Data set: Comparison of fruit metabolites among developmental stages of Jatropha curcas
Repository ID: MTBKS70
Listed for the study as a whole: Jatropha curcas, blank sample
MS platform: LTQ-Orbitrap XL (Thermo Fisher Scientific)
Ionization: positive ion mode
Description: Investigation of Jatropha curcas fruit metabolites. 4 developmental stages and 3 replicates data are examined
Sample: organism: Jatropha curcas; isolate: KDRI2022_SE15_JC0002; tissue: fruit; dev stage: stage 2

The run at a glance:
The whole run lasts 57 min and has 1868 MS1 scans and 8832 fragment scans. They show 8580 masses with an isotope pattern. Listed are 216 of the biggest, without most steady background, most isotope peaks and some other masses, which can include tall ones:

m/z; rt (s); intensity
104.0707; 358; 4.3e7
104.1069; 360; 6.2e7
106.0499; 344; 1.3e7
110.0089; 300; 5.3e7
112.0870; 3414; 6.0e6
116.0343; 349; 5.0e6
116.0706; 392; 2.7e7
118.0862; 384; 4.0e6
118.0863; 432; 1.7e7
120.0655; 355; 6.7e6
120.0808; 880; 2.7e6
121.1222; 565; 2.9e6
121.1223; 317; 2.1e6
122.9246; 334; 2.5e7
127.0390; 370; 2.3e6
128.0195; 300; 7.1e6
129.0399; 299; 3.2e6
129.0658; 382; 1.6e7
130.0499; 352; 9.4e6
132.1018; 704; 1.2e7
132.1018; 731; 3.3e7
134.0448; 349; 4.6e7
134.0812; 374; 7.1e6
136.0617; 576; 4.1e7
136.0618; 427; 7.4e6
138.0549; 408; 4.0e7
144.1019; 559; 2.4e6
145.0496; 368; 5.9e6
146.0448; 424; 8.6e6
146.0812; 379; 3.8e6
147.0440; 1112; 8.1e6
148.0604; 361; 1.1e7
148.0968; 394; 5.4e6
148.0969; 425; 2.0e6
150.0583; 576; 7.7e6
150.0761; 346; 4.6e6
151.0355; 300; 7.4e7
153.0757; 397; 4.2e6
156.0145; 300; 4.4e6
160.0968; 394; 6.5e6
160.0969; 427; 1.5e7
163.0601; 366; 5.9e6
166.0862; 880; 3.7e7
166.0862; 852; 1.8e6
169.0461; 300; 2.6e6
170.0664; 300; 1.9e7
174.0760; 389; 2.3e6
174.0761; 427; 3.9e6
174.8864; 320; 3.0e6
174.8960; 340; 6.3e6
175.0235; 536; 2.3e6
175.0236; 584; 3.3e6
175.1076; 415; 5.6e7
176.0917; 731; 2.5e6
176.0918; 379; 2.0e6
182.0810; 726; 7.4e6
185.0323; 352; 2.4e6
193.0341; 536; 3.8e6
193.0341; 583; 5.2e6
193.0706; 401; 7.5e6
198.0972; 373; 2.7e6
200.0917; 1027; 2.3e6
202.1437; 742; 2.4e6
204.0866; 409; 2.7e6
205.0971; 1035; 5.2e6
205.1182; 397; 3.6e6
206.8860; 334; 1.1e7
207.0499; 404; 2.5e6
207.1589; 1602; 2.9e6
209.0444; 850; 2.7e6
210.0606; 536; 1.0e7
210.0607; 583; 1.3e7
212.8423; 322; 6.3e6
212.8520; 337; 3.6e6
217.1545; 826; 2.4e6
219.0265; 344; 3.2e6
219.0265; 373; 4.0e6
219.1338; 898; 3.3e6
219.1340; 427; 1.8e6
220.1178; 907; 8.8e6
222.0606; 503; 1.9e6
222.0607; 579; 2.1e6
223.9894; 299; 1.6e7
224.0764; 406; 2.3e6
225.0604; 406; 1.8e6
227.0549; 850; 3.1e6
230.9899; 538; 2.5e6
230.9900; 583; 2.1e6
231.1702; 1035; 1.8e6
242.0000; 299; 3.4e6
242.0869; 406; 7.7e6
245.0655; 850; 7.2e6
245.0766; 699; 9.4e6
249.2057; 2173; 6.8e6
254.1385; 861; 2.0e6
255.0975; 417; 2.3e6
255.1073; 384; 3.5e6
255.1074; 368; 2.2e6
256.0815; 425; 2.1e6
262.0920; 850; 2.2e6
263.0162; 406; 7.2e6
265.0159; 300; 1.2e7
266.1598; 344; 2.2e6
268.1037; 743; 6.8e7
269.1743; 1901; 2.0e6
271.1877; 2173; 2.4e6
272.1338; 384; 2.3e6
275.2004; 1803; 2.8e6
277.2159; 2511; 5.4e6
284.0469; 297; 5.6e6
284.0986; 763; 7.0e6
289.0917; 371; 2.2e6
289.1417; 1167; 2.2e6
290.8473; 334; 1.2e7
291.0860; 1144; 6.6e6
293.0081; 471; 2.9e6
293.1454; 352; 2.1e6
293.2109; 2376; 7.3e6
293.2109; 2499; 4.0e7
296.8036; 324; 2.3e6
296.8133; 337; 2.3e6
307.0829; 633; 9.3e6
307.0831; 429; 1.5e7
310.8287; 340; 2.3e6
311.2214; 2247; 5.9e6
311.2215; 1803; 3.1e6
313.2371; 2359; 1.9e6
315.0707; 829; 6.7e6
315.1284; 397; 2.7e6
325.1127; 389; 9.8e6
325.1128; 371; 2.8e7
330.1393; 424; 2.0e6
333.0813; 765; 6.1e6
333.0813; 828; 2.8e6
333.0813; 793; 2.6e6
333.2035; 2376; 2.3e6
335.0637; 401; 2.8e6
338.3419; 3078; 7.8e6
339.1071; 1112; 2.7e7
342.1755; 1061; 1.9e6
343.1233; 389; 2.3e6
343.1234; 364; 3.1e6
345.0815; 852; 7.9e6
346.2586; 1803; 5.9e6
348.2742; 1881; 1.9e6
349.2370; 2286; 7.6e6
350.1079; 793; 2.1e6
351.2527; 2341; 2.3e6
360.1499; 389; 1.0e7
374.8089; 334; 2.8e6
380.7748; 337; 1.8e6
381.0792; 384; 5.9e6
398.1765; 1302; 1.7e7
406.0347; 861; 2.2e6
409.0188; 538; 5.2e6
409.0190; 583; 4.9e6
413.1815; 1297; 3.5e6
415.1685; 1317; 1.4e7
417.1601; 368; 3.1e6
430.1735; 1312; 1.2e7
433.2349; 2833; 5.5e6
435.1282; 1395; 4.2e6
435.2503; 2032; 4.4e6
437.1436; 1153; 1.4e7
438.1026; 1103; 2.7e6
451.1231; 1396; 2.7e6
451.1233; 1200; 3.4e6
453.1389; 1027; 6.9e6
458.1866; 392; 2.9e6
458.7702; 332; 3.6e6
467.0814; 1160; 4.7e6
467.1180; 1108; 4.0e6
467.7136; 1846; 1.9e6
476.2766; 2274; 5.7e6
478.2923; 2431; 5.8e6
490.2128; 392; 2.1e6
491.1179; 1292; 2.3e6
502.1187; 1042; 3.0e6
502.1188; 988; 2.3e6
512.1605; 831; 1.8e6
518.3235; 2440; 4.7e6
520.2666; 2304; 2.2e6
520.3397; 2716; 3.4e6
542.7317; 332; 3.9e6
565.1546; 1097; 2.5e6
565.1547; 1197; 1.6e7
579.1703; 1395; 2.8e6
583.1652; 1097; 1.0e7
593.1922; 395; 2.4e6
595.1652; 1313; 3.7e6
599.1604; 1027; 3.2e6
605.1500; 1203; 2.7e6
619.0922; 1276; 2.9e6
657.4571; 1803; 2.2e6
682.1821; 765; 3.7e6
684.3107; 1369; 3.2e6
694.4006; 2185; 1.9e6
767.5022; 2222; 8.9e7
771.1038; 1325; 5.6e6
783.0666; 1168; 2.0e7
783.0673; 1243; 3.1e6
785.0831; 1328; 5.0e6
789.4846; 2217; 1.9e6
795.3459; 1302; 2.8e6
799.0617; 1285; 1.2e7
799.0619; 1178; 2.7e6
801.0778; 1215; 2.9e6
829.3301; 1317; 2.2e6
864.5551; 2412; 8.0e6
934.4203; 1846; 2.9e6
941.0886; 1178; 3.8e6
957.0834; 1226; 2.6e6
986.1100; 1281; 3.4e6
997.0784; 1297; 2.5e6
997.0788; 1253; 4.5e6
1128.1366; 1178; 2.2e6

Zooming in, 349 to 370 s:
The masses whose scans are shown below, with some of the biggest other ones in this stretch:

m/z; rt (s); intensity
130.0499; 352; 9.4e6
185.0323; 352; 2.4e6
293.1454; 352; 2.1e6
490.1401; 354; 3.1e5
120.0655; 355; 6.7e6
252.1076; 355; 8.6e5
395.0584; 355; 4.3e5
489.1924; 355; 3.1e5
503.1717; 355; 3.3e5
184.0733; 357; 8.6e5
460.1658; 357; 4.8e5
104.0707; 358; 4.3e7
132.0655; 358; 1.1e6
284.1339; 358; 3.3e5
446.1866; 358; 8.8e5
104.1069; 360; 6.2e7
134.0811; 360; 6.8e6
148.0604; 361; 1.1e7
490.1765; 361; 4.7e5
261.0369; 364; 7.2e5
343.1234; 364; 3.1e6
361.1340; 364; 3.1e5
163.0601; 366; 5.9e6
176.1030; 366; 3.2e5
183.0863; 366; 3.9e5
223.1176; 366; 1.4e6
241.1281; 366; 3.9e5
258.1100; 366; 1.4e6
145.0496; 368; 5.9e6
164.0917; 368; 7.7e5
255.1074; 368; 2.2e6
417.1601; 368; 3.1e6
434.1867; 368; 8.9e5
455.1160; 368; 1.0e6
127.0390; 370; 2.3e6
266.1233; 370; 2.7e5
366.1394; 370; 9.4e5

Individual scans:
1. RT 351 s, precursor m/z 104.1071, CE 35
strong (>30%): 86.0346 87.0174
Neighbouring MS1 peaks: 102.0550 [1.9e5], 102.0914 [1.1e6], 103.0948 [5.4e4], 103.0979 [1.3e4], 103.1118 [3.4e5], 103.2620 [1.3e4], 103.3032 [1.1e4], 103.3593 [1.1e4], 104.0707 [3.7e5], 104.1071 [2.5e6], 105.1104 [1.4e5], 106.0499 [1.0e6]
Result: Best ion formula, uncertain: C5H14NO+. This scan alone may not settle the call. Some main peaks are unassigned, so the spectrum may be mixed.

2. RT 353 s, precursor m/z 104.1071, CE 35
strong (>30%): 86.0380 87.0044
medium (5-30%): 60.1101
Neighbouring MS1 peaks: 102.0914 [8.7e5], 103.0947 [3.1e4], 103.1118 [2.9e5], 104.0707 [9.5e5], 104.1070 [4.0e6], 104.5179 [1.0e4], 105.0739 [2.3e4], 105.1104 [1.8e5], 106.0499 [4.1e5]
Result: Best ion formula, uncertain: C5H14NO+. This scan alone may not settle the call. Some main peaks are unassigned, so the spectrum may be mixed.

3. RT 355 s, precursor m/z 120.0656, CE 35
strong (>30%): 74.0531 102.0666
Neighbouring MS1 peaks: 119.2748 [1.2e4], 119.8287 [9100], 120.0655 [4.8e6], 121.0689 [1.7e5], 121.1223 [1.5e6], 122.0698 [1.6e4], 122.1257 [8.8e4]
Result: Best ion formula, uncertain: C4H10NO3+. Some main peaks are unassigned, so the spectrum may be mixed.

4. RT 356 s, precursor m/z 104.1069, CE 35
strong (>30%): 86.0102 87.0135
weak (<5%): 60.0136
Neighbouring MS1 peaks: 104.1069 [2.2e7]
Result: Best ion formula, uncertain: C5H14NO+. This scan alone may not settle the call. Some main peaks are unassigned, so the spectrum may be mixed.

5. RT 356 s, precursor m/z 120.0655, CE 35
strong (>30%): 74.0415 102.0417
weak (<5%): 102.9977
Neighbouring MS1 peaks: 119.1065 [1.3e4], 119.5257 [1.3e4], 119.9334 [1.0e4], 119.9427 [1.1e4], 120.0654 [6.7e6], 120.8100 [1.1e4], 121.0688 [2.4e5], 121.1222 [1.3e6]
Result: Best ion formula, uncertain: C4H10NO3+. Some main peaks are unassigned, so the spectrum may be mixed.

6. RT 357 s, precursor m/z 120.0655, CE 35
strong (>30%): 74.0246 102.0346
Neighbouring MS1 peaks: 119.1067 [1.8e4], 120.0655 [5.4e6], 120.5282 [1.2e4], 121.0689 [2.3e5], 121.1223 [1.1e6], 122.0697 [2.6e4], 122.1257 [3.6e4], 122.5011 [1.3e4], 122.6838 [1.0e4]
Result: Best ion formula, uncertain: C4H10NO3+. Some main peaks are unassigned, so the spectrum may be mixed.

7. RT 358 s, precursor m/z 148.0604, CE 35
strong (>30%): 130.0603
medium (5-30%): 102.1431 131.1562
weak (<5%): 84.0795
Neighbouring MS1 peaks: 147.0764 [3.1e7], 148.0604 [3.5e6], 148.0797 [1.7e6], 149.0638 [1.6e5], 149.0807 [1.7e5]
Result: Ion formula C5H10NO4+; adduct and structure open. This scan alone may not settle the call. Some main peaks are unassigned, so the spectrum may be mixed.

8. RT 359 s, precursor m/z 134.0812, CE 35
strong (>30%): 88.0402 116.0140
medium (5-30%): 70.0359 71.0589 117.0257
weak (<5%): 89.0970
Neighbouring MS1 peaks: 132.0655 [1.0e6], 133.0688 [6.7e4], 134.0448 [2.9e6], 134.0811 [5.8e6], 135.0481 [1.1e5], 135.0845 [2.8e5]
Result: Best ion formula, uncertain: C5H12NO3+. Some main peaks are unassigned, so the spectrum may be mixed.

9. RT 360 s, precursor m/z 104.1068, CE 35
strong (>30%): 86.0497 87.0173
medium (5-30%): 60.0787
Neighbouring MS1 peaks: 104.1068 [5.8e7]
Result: Ion formula C5H14NO+; adduct and structure open. This scan alone may not settle the call. Some main peaks are unassigned, so the spectrum may be mixed.

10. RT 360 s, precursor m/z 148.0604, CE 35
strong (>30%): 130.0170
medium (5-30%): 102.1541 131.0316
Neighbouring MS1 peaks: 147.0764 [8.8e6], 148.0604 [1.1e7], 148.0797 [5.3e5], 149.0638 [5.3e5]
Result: Best ion formula, uncertain: C5H10NO4+. Some main peaks are unassigned, so the spectrum may be mixed.

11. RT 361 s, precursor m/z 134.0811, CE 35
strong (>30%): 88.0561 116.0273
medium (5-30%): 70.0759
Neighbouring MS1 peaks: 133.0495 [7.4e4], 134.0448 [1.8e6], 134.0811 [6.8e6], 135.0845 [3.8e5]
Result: Best ion formula, uncertain: C5H12NO3+. Some main peaks are unassigned, so the spectrum may be mixed.

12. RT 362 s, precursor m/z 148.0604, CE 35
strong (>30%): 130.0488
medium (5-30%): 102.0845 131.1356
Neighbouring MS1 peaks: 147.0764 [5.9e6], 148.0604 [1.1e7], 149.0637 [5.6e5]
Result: Best ion formula, uncertain: C5H10NO4+. Confidence 0.89.
Candidates for C5H9NO4 [M+H]+, with the chance of each:
  glutamic acid, NC(CCC(=O)O)C(=O)O (26%)
  not listed (74%)
Peak assignments:
  130.0488: C5H8NO3+ (H2O lost)

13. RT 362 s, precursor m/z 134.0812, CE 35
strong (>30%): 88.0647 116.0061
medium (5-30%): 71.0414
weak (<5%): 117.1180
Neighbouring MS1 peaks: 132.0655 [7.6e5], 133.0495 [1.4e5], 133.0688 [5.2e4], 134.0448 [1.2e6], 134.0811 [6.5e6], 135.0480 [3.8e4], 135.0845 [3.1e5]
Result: Best ion formula, uncertain: C5H12NO3+. This scan alone may not settle the call. Some main peaks are unassigned, so the spectrum may be mixed.

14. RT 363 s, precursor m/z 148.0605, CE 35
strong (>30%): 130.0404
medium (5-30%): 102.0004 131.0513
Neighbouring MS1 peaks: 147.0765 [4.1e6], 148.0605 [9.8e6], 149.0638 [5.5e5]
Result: Ion formula C5H10NO4+; adduct and structure open. This scan alone may not settle the call. Some main peaks are unassigned, so the spectrum may be mixed.

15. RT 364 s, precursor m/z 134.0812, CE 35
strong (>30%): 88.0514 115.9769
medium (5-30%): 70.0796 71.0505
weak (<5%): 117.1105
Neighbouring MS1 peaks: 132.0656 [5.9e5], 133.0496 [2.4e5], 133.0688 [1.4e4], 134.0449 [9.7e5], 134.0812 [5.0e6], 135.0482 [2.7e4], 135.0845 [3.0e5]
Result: Best ion formula, uncertain: C5H12NO3+. Some main peaks are unassigned, so the spectrum may be mixed.

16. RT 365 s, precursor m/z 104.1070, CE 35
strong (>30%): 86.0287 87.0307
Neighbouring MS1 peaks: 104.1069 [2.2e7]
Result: Best ion formula, uncertain: C5H14NO+. This scan alone may not settle the call. Some main peaks are unassigned, so the spectrum may be mixed.

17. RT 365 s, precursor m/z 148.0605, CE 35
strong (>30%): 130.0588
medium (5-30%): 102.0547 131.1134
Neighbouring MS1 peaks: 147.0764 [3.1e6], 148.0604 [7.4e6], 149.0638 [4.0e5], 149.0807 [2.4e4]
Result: Best ion formula, uncertain: C5H10NO4+. Some main peaks are unassigned, so the spectrum may be mixed.

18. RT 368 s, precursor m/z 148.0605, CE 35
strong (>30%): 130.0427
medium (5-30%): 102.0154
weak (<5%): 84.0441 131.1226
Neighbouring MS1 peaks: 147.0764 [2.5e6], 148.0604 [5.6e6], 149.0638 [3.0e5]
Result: Ion formula C5H10NO4+; adduct and structure open. This scan alone may not settle the call. Some main peaks are unassigned, so the spectrum may be mixed.

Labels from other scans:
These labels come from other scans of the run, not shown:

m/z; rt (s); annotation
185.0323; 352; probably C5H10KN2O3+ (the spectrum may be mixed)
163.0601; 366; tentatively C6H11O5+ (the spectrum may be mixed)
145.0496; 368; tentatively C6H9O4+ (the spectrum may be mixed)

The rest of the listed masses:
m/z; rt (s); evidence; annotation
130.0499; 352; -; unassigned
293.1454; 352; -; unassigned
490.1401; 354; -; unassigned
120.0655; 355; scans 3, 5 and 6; tentatively C4H10NO3+ (the spectrum may be mixed)
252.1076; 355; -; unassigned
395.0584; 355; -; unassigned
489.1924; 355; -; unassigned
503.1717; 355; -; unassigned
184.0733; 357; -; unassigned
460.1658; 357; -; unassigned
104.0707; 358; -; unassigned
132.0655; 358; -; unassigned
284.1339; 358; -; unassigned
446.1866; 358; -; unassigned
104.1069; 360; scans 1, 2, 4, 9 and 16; tentatively C5H14NO+ (the spectrum may be mixed)
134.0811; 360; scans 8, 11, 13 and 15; tentatively C5H12NO3+ (the spectrum may be mixed)
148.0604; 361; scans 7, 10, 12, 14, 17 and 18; probably C5H10NO4+ (the spectrum may be mixed)
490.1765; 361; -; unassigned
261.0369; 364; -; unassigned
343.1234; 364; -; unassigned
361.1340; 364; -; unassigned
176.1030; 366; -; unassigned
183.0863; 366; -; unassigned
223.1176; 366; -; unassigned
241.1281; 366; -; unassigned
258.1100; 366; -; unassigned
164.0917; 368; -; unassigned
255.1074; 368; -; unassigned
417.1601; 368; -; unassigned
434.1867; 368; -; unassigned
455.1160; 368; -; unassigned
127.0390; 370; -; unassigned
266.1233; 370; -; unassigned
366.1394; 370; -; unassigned